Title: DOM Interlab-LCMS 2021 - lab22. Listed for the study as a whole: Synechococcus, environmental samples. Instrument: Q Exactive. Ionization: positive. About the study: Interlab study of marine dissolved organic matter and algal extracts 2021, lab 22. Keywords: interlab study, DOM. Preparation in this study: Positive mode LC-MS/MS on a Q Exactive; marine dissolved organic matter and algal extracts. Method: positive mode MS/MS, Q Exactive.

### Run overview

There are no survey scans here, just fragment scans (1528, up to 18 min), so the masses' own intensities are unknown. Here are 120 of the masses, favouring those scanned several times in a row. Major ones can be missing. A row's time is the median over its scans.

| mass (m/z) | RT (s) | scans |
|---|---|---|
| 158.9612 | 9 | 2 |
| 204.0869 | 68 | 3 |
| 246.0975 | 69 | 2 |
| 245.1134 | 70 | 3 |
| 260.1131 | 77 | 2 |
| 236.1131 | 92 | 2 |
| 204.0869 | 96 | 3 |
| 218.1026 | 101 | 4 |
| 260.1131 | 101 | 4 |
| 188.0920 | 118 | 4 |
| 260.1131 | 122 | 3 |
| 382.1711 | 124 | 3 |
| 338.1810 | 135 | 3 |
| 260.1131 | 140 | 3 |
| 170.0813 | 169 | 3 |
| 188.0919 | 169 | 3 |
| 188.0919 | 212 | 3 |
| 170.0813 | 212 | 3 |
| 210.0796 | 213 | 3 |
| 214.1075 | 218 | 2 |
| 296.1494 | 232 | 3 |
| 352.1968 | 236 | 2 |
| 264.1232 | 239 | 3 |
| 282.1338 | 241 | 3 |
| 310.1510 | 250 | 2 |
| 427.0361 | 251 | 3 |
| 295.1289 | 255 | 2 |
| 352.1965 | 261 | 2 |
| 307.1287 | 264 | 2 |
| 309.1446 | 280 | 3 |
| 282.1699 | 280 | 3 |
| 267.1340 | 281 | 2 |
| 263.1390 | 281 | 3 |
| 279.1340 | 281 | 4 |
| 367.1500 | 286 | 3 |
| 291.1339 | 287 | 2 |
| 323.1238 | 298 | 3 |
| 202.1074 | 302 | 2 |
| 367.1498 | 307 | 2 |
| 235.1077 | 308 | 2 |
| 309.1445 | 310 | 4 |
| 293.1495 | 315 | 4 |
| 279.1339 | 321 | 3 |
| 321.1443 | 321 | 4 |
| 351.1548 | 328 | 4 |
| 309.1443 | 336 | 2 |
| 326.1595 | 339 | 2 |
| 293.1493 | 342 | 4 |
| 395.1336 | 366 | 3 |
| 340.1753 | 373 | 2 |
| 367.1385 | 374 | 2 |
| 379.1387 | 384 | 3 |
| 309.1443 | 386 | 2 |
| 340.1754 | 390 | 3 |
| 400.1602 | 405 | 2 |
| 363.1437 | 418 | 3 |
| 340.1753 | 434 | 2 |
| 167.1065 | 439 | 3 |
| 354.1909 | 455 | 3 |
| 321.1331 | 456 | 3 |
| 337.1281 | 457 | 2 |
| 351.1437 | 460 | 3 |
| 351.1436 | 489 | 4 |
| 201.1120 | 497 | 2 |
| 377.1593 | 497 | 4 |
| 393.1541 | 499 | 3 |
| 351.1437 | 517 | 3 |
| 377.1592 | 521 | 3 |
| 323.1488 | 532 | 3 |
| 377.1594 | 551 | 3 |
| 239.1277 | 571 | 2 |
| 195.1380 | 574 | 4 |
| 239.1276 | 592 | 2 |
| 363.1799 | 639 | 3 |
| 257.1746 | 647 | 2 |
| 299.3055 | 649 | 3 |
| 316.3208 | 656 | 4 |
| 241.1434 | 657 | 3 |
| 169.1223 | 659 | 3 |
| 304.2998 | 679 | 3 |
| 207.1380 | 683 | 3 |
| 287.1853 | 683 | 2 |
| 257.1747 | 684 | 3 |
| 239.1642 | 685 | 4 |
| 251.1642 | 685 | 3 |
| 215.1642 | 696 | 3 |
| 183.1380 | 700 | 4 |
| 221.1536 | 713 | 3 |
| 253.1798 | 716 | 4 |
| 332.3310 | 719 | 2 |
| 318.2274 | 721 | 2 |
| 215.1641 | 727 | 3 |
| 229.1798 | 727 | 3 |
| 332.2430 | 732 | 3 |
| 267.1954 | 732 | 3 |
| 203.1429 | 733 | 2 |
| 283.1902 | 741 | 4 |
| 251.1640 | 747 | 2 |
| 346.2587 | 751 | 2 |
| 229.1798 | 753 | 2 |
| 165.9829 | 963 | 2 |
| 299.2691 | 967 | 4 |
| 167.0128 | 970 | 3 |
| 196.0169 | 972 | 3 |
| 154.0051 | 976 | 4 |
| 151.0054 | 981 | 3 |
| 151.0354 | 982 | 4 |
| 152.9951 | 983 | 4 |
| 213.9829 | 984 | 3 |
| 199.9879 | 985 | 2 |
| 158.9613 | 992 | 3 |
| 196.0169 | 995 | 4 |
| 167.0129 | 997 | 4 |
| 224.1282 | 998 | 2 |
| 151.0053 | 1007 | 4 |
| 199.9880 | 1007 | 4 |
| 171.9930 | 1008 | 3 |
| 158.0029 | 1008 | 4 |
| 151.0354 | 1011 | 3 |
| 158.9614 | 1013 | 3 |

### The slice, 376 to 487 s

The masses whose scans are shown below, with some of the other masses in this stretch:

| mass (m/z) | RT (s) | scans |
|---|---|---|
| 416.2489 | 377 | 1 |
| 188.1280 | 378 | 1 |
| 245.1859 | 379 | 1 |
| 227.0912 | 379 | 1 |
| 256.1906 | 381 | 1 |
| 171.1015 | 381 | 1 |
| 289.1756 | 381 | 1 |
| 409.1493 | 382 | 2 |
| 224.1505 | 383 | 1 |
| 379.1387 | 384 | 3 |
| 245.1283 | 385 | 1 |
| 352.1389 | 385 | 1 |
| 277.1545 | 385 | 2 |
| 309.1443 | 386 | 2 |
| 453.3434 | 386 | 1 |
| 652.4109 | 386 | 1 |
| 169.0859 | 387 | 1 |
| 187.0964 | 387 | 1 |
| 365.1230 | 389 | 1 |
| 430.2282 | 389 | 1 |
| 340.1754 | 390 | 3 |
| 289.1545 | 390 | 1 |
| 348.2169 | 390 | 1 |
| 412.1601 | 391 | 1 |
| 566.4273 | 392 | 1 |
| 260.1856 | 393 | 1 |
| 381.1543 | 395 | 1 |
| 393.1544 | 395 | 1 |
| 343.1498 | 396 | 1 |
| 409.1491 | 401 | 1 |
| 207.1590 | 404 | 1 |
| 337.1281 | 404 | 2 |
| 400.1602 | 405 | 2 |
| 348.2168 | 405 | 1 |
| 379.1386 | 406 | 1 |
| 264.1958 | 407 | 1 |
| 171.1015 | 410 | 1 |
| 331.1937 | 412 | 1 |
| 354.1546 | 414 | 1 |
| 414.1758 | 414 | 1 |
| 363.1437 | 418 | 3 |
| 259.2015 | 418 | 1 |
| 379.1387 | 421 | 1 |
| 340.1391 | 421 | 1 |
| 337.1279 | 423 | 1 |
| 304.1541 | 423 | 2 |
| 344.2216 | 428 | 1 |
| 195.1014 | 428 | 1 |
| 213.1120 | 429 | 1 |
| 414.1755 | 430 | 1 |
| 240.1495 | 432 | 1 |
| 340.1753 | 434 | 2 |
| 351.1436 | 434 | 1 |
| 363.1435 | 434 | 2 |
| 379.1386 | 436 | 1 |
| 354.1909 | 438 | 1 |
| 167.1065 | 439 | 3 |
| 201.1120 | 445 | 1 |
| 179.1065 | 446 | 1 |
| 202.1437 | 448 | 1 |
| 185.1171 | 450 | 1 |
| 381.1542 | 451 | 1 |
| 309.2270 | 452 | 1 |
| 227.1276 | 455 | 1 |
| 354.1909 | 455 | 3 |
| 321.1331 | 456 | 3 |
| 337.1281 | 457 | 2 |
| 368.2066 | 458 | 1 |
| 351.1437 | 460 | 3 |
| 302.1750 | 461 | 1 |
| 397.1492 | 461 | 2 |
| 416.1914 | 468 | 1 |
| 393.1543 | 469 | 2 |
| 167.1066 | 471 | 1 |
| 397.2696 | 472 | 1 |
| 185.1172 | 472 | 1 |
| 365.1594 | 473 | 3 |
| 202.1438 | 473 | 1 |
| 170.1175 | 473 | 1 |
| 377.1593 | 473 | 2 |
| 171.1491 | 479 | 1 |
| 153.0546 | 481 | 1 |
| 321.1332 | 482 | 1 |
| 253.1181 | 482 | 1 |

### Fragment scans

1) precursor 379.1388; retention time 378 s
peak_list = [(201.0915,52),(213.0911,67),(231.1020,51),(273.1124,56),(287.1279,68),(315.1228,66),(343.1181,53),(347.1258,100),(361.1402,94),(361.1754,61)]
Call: Tentative composition C19H23O8+.
Candidates for C19H22O8 [M+H]+, with the chance of each: CC(=O)OCC12CC(=O)C(C)=CC1OC1C(=O)C(OC(C)=O)C2(C)C12CO2, p=0.10; none of these, p=0.90
Assigned peaks: 201.0915 C13H13O2+; 213.0911 C14H13O2+; 231.1020 C14H15O3+; 273.1124 C16H17O4+; 287.1279 C17H19O4+ (C2H4O4 lost); 315.1228 C18H19O5+ (CH2O2 + H2O lost); 343.1181 C19H19O6+ (2 H2O lost)

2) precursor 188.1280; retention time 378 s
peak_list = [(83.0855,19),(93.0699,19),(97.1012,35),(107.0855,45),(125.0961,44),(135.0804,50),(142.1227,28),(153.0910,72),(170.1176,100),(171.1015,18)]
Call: [M+H]+ of C9H17NO3; best candidate, uncertain: 9-amino-9-oxononanoic acid, NC(=O)CCCCCCCC(=O)O. Likely class: Fatty Acyls.
Candidates for C9H17NO3 [M+H]+, with the chance of each: 9-amino-9-oxononanoic acid, NC(=O)CCCCCCCC(=O)O, p=0.53; 8-amino-7-oxononanoic acid, CC(N)C(=O)CCCCCC(=O)O, p=0.07; 8-amino-2-methyl-8-oxooctanoic acid, CC(CCCCCC(N)=O)C(=O)O, p=0.05; none of these, p=0.35
Assigned peaks: 83.0855 C6H11+; 93.0699 C7H9+; 97.1012 C7H13+ (C2H5NO3 lost); 107.0855 C8H11+; 125.0961 C8H13O+ (CH5NO2 lost); 135.0804 C9H11O+ (2 H2O + NH3 lost); 142.1227 C8H16NO+ (CH2O2 lost); 153.0910 C9H13O2+ (H2O + NH3 lost); 170.1176 C9H16NO2+ (H2O lost); 171.1015 C9H15O3+ (NH3 lost)

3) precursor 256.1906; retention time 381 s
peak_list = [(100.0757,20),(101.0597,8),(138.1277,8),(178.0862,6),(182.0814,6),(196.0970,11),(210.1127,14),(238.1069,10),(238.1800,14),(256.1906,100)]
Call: The ion is C14H26NO3+.
Assigned peaks: 100.0757 C5H10NO+; 101.0597 C5H9O2+; 138.1277 C9H16N+; 238.1800 C14H24NO2+ (H2O lost); 256.1906 C14H26NO3+ (precursor)

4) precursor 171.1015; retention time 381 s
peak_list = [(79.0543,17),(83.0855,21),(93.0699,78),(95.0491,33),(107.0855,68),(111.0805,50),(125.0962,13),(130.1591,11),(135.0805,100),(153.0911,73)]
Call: Appears at about the same time as scan 2, and the two masses fit one molecule, C9H17NO3, as [M+H]+ there and [M+H-NH3]+ here. The ion is then C9H15O3+.
Candidates for C9H14O3 [M+H]+, with the chance of each: 5-(4-oxopentyl)oxolan-2-one, CC(=O)CCCC1CCC(=O)O1, p=0.29; 6-(3-oxobutyl)oxan-2-one, CC(=O)CCC1CCCC(=O)O1, p=0.08; none of these, p=0.63
Assigned peaks: 79.0543 C6H7+ (C3H8O3 lost); 83.0855 C6H11+ (C3H4O3 lost); 93.0699 C7H9+ (C2H6O3 lost); 95.0491 C6H7O+ (C3H8O2 lost); 107.0855 C8H11+ (CH2O2 + H2O lost); 111.0805 C7H11O+ (C2H4O2 lost); 125.0962 C8H13O+ (CH2O2 lost); 135.0805 C9H11O+ (2 H2O lost); 153.0911 C9H13O2+ (H2O lost)

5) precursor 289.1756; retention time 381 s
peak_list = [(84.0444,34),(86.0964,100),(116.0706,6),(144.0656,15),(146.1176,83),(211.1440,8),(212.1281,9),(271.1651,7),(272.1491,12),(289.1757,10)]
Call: Likely formula C13H24N2O5 ([M+H]+, ion C13H25N2O5+). Likely class: Carboxylic acids and derivatives.
Candidates for C13H24N2O5 [M+H]+, with the chance of each: COC(=O)C(N)CCC(=O)NC(CC(C)C)C(=O)OC (in silico), p=0.13; none of these, p=0.87
Assigned peaks: 84.0444 C4H6NO+; 86.0964 C5H12N+; 116.0706 C5H10NO2+; 144.0656 C6H10NO3+; 146.1176 C7H16NO2+; 211.1440 C11H19N2O2+ (C2H6O3 lost); 212.1281 C11H18NO3+ (C2H7NO2 lost); 271.1651 C13H23N2O4+ (H2O lost); 272.1491 C13H22NO5+ (NH3 lost); 289.1757 C13H25N2O5+ (precursor)

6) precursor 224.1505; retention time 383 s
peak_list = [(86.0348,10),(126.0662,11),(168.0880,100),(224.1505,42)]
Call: Likely formula C10H17N5O ([M+H]+, ion C10H18N5O+). Likely class: Triazines.
Candidates for C10H17N5O [M+H]+, with the chance of each: CC(C)(C)Nc1nc(NC2CC2)nc(=O)[nH]1, p=0.49; C=CCOc1nc(N)nc(NC(C)(C)C)n1 (in silico), p=0.04; none of these, p=0.47
Assigned peaks: 126.0662 C5H8N3O+ (C5H10N2 lost); 168.0880 C6H10N5O+ (C4H8 lost); 224.1505 C10H18N5O+ (precursor)

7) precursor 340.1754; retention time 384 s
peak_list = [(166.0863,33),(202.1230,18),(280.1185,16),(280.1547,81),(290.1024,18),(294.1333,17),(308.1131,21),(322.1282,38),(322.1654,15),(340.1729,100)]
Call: Precursor loses H2O to 322.1654, C2H6O to 294.1333, C2H4O2 to 280.1547. Low-mass fragments fit 166.0863 C9H12NO2+. No formula scored well. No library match.

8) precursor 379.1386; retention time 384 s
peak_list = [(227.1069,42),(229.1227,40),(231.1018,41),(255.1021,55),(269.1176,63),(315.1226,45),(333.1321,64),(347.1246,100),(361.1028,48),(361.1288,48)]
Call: Likely formula C19H22O8 ([M+H]+, ion C19H23O8+).
Assigned peaks: 227.1069 C15H15O2+; 229.1227 C15H17O2+; 231.1018 C14H15O3+; 255.1021 C16H15O3+; 269.1176 C17H17O3+; 315.1226 C18H19O5+ (CH2O2 + H2O lost); 333.1321 C18H21O6+ (CH2O2 lost); 361.1288 C19H21O7+ (H2O lost)

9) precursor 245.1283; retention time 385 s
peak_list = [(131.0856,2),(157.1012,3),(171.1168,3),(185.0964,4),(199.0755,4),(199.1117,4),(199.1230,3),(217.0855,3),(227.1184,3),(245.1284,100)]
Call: The ion is C14H17N2O2+.
Assigned peaks: 131.0856 C10H11+; 157.1012 C12H13+ (C2H4N2O2 lost); 171.1168 C13H15+ (CH2N2O2 lost); 185.0964 C13H13O+ (CH4N2O lost); 199.0755 C13H11O2+ (CH6N2 lost); 199.1230 C13H15N2+ (CH2O2 lost); 227.1184 C14H15N2O+ (H2O lost); 245.1284 C14H17N2O2+ (precursor)

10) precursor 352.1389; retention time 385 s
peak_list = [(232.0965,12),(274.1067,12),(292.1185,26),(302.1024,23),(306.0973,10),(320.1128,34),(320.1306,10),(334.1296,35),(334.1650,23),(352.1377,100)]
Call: Likely formula C17H21NO7 ([M+H]+, ion C17H22NO7+).
Assigned peaks: 232.0965 C13H14NO3+; 274.1067 C15H16NO4+ (C2H6O3 lost); 292.1185 C15H18NO5+ (C2H4O2 lost); 302.1024 C16H16NO5+; 306.0973 C15H16NO6+ (C2H6O lost); 320.1128 C16H18NO6+ (CH4O lost); 334.1296 C17H20NO6+ (H2O lost); 352.1377 C17H22NO7+ (precursor)

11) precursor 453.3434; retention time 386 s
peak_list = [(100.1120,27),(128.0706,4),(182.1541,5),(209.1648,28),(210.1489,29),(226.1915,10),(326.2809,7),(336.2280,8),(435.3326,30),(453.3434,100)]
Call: The ion is C24H45N4O4+. Likely class: Lactams.
Assigned peaks: 100.1120 C6H14N+; 128.0706 C6H10NO2+; 182.1541 C11H20NO+; 209.1648 C12H21N2O+; 210.1489 C12H20NO2+; 226.1915 C12H24N3O+; 326.2809 C18H36N3O2+; 336.2280 C18H30N3O3+; 435.3326 C24H43N4O3+ (H2O lost); 453.3434 C24H45N4O4+ (precursor)

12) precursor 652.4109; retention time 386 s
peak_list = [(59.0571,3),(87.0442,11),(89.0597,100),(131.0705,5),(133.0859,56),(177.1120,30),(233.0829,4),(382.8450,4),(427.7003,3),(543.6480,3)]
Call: Formula C28H58O15, ion [M+NH4]+. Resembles HO-PEG14-OH (OCCOCCOCCOCCOCCOCCOCCOCCOCCOCCOCCOCCOCCOCCO) but not peak for peak; possibly an isomer.
Assigned peaks: 87.0442 C4H7O2+; 89.0597 C4H9O2+; 131.0705 C6H11O3+; 133.0859 C6H13O3+; 177.1120 C8H17O4+

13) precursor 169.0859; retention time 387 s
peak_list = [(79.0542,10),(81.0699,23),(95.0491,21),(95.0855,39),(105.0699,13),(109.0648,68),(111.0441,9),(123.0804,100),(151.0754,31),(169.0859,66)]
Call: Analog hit: Terrein | CCCC1CC(=O)C(=O)C1=O | [M+H]+ | delta +14.0157 | +CH2. Likely C9H12O3, observed as [M+H]+. The formula is firmer than the structure.
Assigned peaks: 79.0542 C6H7+ (C3H6O3 lost); 81.0699 C6H9+ (C3H4O3 lost); 95.0491 C6H7O+ (C3H6O2 lost); 95.0855 C7H11+ (C2H2O3 lost); 105.0699 C8H9+ (CH2O2 + H2O lost); 109.0648 C7H9O+ (C2H4O2 lost); 111.0441 C6H7O2+ (C3H6O lost); 123.0804 C8H11O+ (CH2O2 lost); 151.0754 C9H11O2+ (H2O lost); 169.0859 C9H13O3+ (precursor)

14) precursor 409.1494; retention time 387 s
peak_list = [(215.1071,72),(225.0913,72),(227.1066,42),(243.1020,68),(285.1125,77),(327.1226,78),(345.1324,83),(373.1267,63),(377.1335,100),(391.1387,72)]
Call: Likely formula C20H24O9 ([M+H]+, ion C20H25O9+).
Candidates for C20H24O9 [M+H]+, with the chance of each: Eurycomanone, C=C1C(O)C2(O)OCC34C(CC5C(C)=CC(=O)C(O)C5(C)C23)OC(=O)C(O)C14O, p=0.44; CC1C(=O)OC2C(O)C34C5CC(C(C)(C)C)C36CC(=O)OC6OC4(C(=O)O5)C12O, p=0.16; CC1C(=O)OC2CC34C5OC(=O)C3(OC3OC(=O)C(O)C34C(C(C)(C)C)C5O)C21, p=0.07; none of these, p=0.33
Assigned peaks: 215.1071 C14H15O2+; 225.0913 C15H13O2+; 227.1066 C15H15O2+; 243.1020 C15H15O3+; 285.1125 C17H17O4+; 327.1226 C19H19O5+; 345.1324 C19H21O6+ (CH2O2 + H2O lost); 391.1387 C20H23O8+ (H2O lost)

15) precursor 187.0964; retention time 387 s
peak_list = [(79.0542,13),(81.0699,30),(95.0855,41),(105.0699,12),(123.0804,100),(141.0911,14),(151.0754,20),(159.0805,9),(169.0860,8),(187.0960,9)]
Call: Likely formula C9H14O4 ([M+H]+, ion C9H15O4+).
Assigned peaks: 79.0542 C6H7+; 81.0699 C6H9+; 95.0855 C7H11+ (C2H4O4 lost); 105.0699 C8H9+; 123.0804 C8H11O+ (CH2O2 + H2O lost); 141.0911 C8H13O2+ (CH2O2 lost); 151.0754 C9H11O2+ (2 H2O lost); 169.0860 C9H13O3+ (H2O lost); 187.0960 C9H15O4+ (precursor)

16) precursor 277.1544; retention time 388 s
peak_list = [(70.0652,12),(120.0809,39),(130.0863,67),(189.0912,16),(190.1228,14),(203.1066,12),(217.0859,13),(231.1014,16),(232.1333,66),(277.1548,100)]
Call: Tentative composition C15H21N2O3+.
Assigned peaks: 70.0652 C4H8N+; 120.0809 C8H10N+; 130.0863 C6H12NO2+; 189.0912 C12H13O2+ (C3H8N2O lost); 190.1228 C12H16NO+ (C3H5NO2 lost); 203.1066 C13H15O2+ (C2H6N2O lost); 217.0859 C13H13O3+ (C2H8N2 lost); 231.1014 C14H15O3+ (CH6N2 lost); 232.1333 C14H18NO2+ (CH3NO lost); 277.1548 C15H21N2O3+ (precursor)

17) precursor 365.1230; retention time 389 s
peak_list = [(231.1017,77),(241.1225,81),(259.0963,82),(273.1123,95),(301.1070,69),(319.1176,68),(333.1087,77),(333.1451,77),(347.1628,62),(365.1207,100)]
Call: Tentative composition C18H21O8+.
Assigned peaks: 231.1017 C14H15O3+; 241.1225 C16H17O2+; 259.0963 C15H15O4+; 273.1123 C16H17O4+ (C2H4O4 lost); 301.1070 C17H17O5+ (CH2O2 + H2O lost); 319.1176 C17H19O6+ (CH2O2 lost); 365.1207 C18H21O8+ (precursor)

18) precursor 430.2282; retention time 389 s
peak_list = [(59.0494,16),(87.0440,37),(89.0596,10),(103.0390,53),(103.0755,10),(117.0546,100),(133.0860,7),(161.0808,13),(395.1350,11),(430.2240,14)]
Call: Likely formula C17H32O11 ([M+NH4]+, ion C17H36NO11+). Likely class: Carboxylic acids and derivatives.
Candidates for C17H32O11 [M+NH4]+, with the chance of each: COC(=O)COCCOCCOCCOCCOCCOCCOCC(=O)O, p=0.44; none of these, p=0.56
Assigned peaks: 59.0494 C3H7O+; 87.0440 C4H7O2+; 89.0596 C4H9O2+; 103.0390 C4H7O3+; 103.0755 C5H11O2+; 117.0546 C5H9O3+; 133.0860 C6H13O3+; 161.0808 C7H13O4+; 430.2240 C17H36NO11+ (precursor)

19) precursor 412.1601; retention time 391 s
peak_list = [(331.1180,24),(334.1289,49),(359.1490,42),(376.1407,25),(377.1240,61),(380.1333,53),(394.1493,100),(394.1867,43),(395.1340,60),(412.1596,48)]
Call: The ion is C19H26NO9+.
Assigned peaks: 331.1180 C18H19O6+; 334.1289 C17H20NO6+ (C2H6O3 lost); 377.1240 C19H21O8+ (H2O + NH3 lost); 380.1333 C18H22NO8+ (CH4O lost); 394.1493 C19H24NO8+ (H2O lost); 395.1340 C19H23O9+ (NH3 lost); 412.1596 C19H26NO9+ (precursor)

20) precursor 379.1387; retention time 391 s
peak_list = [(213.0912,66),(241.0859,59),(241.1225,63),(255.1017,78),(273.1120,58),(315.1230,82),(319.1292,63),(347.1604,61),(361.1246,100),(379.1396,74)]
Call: Likely formula C19H22O8 ([M+H]+, ion C19H23O8+).
Assigned peaks: 213.0912 C14H13O2+; 241.0859 C15H13O3+; 241.1225 C16H17O2+; 255.1017 C16H15O3+; 273.1120 C16H17O4+; 315.1230 C18H19O5+ (CH2O2 + H2O lost); 379.1396 C19H23O8+ (precursor)

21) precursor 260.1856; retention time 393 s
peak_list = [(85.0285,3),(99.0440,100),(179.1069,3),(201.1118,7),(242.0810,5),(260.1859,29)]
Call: The ion is C13H26NO4+.
Candidates for C13H26NO4 [M]+, with the chance of each: [4-carboxy-3-(3-methylbutanoyloxy)butyl]-trimethylazanium, CC(C)CC(=O)OC(CC[N+](C)(C)C)CC(=O)O, p=0.08; (4-carboxy-3-pentanoyloxybutyl)-trimethylazanium, CCCCC(=O)OC(CC[N+](C)(C)C)CC(=O)O, p=0.05; none of these, p=0.87
Assigned peaks: 99.0440 C5H7O2+; 201.1118 C10H17O4+ (C3H9N lost); 260.1859 C13H26NO4+ (precursor)

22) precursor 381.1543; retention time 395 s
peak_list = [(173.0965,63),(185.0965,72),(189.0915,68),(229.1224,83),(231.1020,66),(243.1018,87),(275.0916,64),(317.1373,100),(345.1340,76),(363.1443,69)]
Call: Likely formula C19H24O8 ([M+H]+, ion C19H25O8+).
Assigned peaks: 173.0965 C12H13O+; 185.0965 C13H13O+; 189.0915 C12H13O2+; 229.1224 C15H17O2+; 231.1020 C14H15O3+; 243.1018 C15H15O3+; 275.0916 C15H15O5+; 317.1373 C18H21O5+ (CH2O2 + H2O lost); 345.1340 C19H21O6+ (2 H2O lost); 363.1443 C19H23O7+ (H2O lost)

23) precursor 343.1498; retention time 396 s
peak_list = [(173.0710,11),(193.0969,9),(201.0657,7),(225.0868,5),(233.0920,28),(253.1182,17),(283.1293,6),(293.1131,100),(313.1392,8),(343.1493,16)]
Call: Likely formula C15H22N2O7 ([M+H]+, ion C15H23N2O7+). Likely class: Carboxylic acids and derivatives.
Assigned peaks: 173.0710 C10H9N2O+; 193.0969 C10H13N2O2+; 225.0868 C10H13N2O4+; 233.0920 C12H13N2O3+; 253.1182 C12H17N2O4+ (C3H6O3 lost); 283.1293 C13H19N2O5+ (C2H4O2 lost); 293.1131 C14H17N2O5+; 313.1392 C14H21N2O6+ (CH2O lost); 343.1493 C15H23N2O7+ (precursor)

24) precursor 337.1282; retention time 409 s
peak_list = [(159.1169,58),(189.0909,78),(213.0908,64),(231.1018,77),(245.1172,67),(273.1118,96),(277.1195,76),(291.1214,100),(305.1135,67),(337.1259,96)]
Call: Precursor loses CH2O2 + H2O to 273.1118. Low-mass fragments fit 159.1169 C12H15+. No formula scored well. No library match.

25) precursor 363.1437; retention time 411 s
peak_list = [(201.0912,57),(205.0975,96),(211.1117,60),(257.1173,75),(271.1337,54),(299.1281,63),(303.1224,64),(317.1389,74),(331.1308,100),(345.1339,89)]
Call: Likely formula C19H22O7 ([M+H]+, ion C19H23O7+).
Assigned peaks: 201.0912 C13H13O2+; 211.1117 C15H15O+; 257.1173 C16H17O3+; 271.1337 C17H19O3+ (C2H4O4 lost); 299.1281 C18H19O4+ (CH2O2 + H2O lost); 303.1224 C17H19O5+ (C2H4O2 lost); 317.1389 C18H21O5+ (CH2O2 lost); 345.1339 C19H21O6+ (H2O lost)

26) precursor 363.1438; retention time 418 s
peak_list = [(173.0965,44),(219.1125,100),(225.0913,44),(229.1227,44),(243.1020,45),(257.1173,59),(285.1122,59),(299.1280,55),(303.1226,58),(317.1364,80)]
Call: Likely formula C19H22O7 ([M+H]+, ion C19H23O7+).
Candidates for C19H22O7 [M+H]+, with the chance of each: Nagilactone C, CC(C)c1oc(=O)cc2c1C(O)C1OC(=O)C3(C)C(O)C4OC4C2(C)C13, p=0.12; none of these, p=0.88
Assigned peaks: 173.0965 C12H13O+; 225.0913 C15H13O2+; 229.1227 C15H17O2+; 243.1020 C15H15O3+; 257.1173 C16H17O3+; 285.1122 C17H17O4+ (C2H6O3 lost); 299.1280 C18H19O4+ (CH2O2 + H2O lost); 303.1226 C17H19O5+ (C2H4O2 lost)

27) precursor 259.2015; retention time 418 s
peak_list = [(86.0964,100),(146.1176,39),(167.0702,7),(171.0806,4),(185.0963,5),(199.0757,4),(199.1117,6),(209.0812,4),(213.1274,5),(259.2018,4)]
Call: Low-mass fragments fit 146.1176 C7H16NO2+, 86.0964 C5H12N+. Candidate ion formulas, none certain: C13H27N2O3+, score 0.16. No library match.

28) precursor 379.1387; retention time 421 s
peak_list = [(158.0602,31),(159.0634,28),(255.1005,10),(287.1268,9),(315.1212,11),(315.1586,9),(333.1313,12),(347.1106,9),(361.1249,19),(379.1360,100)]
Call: No formula scored well. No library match.

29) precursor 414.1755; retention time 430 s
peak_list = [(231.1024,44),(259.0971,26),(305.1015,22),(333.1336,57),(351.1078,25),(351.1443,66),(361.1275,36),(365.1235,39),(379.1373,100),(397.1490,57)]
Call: The ion is C19H28NO9+.
Assigned peaks: 231.1024 C14H15O3+; 305.1015 C16H17O6+; 333.1336 C18H21O6+; 351.1078 C17H19O8+; 351.1443 C18H23O7+ (CH5NO2 lost); 361.1275 C19H21O7+ (2 H2O + NH3 lost); 365.1235 C18H21O8+; 397.1490 C19H25O9+ (NH3 lost)

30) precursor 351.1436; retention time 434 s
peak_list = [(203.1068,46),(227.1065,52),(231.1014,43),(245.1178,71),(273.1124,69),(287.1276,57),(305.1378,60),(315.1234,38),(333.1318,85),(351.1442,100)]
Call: Likely formula C18H22O7 ([M+H]+, ion C18H23O7+).
Assigned peaks: 203.1068 C13H15O2+; 227.1065 C15H15O2+; 231.1014 C14H15O3+; 245.1178 C15H17O3+; 273.1124 C16H17O4+ (C2H6O3 lost); 287.1276 C17H19O4+ (CH2O2 + H2O lost); 305.1378 C17H21O5+ (CH2O2 lost); 315.1234 C18H19O5+ (2 H2O lost); 351.1442 C18H23O7+ (precursor)

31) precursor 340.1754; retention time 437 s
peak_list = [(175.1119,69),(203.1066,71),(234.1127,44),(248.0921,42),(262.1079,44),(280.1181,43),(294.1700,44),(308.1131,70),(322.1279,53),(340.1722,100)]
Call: Precursor loses CH2O2 to 294.1700. No formula scored well. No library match.

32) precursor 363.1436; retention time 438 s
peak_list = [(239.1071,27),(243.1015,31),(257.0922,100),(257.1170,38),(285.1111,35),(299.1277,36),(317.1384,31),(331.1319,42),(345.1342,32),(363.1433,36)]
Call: Likely formula C19H22O7 ([M+H]+, ion C19H23O7+).
Assigned peaks: 239.1071 C16H15O2+; 243.1015 C15H15O3+; 257.1170 C16H17O3+; 299.1277 C18H19O4+ (CH2O2 + H2O lost); 317.1384 C18H21O5+ (CH2O2 lost); 345.1342 C19H21O6+ (H2O lost); 363.1433 C19H23O7+ (precursor)

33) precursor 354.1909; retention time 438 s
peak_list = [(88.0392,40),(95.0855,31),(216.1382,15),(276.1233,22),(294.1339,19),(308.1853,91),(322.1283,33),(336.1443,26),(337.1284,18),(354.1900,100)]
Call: Likely formula C18H27NO6 ([M+H]+, ion C18H28NO6+).
Assigned peaks: 88.0392 C3H6NO2+; 95.0855 C7H11+; 216.1382 C14H18NO+; 276.1233 C15H18NO4+; 294.1339 C15H20NO5+ (C3H8O lost); 308.1853 C17H26NO4+ (CH2O2 lost); 354.1900 C18H28NO6+ (precursor)

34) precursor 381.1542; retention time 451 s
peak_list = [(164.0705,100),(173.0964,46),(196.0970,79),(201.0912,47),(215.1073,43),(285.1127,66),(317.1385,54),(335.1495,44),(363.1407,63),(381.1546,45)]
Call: Tentative composition C19H25O8+. This ion alone may not settle the call.
Assigned peaks: 173.0964 C12H13O+; 201.0912 C13H13O2+; 215.1073 C14H15O2+; 285.1127 C17H17O4+; 317.1385 C18H21O5+ (CH2O2 + H2O lost); 335.1495 C18H23O6+ (CH2O2 lost); 381.1546 C19H25O8+ (precursor)

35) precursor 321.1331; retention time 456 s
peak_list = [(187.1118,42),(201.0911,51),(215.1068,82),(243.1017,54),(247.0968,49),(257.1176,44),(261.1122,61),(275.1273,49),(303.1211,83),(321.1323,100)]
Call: The ion is C17H21O6+.
Assigned peaks: 187.1118 C13H15O+; 201.0911 C13H13O2+; 215.1068 C14H15O2+; 243.1017 C15H15O3+ (C2H6O3 lost); 247.0968 C14H15O4+ (C3H6O2 lost); 257.1176 C16H17O3+ (CH2O2 + H2O lost); 261.1122 C15H17O4+ (C2H4O2 lost); 275.1273 C16H19O4+ (CH2O2 lost); 321.1323 C17H21O6+ (precursor)

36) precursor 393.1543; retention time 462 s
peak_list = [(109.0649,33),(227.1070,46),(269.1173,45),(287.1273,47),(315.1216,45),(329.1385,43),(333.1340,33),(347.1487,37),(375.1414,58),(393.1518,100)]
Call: Precursor loses CH2O2 to 347.1487, C2H4O2 to 333.1340, CH2O2 + H2O to 329.1385. Low-mass fragments fit 109.0649 C7H9O+. No formula scored well. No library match.

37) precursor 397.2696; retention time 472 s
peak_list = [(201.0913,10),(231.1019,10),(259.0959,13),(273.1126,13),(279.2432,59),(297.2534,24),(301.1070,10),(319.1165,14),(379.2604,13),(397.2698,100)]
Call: Candidate ion formulas, none certain: C21H37N2O5+, score 0.76. If right, neutral C21H36N2O5, [M+H]+. If C21H37N2O5+: peaks explained: 379.2604 C21H35N2O4+, 297.2534 C17H33N2O2+, 279.2432 C17H31N2O+, 201.0913 C13H13O2+. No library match.

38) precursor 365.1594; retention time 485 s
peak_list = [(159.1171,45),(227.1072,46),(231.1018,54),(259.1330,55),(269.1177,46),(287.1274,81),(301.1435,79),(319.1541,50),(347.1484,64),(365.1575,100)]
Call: Likely formula C19H24O7 ([M+H]+, ion C19H25O7+).
Assigned peaks: 159.1171 C12H15+; 227.1072 C15H15O2+; 231.1018 C14H15O3+; 259.1330 C16H19O3+; 269.1177 C17H17O3+; 287.1274 C17H19O4+ (C2H6O3 lost); 301.1435 C18H21O4+ (CH2O2 + H2O lost); 319.1541 C18H23O5+ (CH2O2 lost); 347.1484 C19H23O6+ (H2O lost); 365.1575 C19H25O7+ (precursor)

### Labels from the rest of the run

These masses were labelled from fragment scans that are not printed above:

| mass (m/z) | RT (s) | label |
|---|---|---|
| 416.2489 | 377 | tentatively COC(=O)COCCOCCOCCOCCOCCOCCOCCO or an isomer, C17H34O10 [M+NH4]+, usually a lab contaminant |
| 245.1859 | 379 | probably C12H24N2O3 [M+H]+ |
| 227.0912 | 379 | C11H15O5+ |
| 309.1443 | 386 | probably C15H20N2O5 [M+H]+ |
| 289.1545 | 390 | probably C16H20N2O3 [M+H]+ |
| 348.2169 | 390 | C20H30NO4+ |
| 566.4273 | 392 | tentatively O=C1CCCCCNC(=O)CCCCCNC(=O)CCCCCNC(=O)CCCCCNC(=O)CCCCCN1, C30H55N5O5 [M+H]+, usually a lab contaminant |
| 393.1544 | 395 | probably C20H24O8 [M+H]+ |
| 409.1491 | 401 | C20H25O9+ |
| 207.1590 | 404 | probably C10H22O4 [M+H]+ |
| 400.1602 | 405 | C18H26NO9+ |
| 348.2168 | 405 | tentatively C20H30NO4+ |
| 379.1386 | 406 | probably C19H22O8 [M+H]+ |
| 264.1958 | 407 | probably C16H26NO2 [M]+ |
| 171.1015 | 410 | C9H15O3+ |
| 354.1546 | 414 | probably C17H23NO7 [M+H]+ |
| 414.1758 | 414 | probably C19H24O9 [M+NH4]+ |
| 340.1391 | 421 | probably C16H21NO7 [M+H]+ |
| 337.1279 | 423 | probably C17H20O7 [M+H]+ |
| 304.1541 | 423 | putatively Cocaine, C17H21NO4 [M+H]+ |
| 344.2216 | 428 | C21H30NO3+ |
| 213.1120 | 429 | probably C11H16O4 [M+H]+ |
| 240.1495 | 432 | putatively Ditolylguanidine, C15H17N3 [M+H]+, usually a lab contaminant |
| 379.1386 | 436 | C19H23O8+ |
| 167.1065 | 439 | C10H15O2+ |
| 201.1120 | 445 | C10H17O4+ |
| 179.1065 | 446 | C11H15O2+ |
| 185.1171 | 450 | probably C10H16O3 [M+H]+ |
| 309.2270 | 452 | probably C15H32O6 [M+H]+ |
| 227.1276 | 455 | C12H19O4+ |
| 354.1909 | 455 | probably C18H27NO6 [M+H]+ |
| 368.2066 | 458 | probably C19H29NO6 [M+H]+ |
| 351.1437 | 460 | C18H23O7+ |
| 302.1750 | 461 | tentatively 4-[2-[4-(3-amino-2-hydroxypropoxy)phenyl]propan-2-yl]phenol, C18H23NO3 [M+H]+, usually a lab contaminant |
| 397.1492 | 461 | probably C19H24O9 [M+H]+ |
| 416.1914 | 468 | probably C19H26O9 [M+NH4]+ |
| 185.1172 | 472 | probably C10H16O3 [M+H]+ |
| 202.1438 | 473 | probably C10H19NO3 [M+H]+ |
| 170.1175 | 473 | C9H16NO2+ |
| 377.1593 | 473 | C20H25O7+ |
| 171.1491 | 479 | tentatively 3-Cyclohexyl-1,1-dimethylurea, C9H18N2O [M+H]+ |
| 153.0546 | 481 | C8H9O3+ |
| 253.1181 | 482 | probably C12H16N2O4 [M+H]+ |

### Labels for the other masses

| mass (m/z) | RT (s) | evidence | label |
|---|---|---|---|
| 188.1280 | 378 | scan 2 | tentatively 9-amino-9-oxononanoic acid, C9H17NO3 [M+H]+ |
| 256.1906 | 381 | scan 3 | C14H26NO3+ |
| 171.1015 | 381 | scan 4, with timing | probably [M+H-NH3]+ of the molecule that gives 188.1280 (tentatively 9-amino-9-oxononanoic acid) |
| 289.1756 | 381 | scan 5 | probably C13H24N2O5 [M+H]+ |
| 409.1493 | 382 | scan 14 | probably C20H24O9 [M+H]+ |
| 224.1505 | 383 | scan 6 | probably C10H17N5O [M+H]+ |
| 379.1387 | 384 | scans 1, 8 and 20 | probably C19H22O8 [M+H]+ |
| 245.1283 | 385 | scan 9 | C14H17N2O2+ |
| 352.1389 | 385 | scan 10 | probably C17H21NO7 [M+H]+ |
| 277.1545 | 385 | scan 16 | tentatively C15H21N2O3+ |
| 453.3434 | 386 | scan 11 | C24H45N4O4+ |
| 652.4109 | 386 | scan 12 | tentatively HO-PEG14-OH or an isomer, C28H58O15 [M+NH4]+, usually a lab contaminant |
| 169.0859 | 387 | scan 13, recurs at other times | probably C9H12O3 [M+H]+ (perhaps background, or a peak's tail) |
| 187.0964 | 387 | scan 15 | probably C9H14O4 [M+H]+ |
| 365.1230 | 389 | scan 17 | tentatively C18H21O8+ |
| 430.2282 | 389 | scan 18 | probably C17H32O11 [M+NH4]+ |
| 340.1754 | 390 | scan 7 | not assigned |
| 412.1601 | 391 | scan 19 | C19H26NO9+ |
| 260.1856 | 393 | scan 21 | C13H26NO4+ |
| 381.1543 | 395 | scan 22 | probably C19H24O8 [M+H]+ |
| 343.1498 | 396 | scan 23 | probably C15H22N2O7 [M+H]+ |
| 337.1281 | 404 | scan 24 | not assigned |
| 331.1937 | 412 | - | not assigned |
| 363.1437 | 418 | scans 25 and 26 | probably C19H22O7 [M+H]+ |
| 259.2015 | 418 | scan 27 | not assigned |
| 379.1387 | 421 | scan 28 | not assigned |
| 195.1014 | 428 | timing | probably [M+H-H2O]+ of the molecule that gives 213.1120 (C11H16O4) |
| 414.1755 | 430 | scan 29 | C19H28NO9+ |
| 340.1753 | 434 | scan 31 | not assigned |
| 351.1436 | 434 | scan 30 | probably C18H22O7 [M+H]+ |
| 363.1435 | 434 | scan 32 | probably C19H22O7 [M+H]+ |
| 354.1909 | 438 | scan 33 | probably C18H27NO6 [M+H]+ |
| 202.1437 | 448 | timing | probably [M+NH4]+ of the molecule that gives 185.1171 (C10H16O3) |
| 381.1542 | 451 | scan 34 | tentatively C19H25O8+ |
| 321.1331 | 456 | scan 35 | C17H21O6+ |
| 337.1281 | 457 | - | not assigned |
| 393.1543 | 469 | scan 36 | not assigned |
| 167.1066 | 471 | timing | probably [M+H-H2O]+ of the molecule that gives 185.1172 (C10H16O3) |
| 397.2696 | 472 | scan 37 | not assigned |
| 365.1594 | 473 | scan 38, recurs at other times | probably C19H24O7 [M+H]+ (perhaps background, or a peak's tail) |
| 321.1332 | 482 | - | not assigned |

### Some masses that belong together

- At 378 s, 2 masses probably come from one molecule, tentatively 9-amino-9-oxononanoic acid (C9H17NO3): 188.1280 [M+H]+ and 171.1015 [M+H-NH3]+.
- At 429 s, 2 masses probably come from one molecule, C11H16O4: 213.1120 [M+H]+ and 195.1014 [M+H-H2O]+.
- At 450 s, 2 masses probably come from one molecule, C10H16O3: 185.1171 [M+H]+ and 202.1437 [M+NH4]+.
- At 472 s, 2 masses probably come from one molecule, C10H16O3: 185.1172 [M+H]+ and 167.1066 [M+H-H2O]+.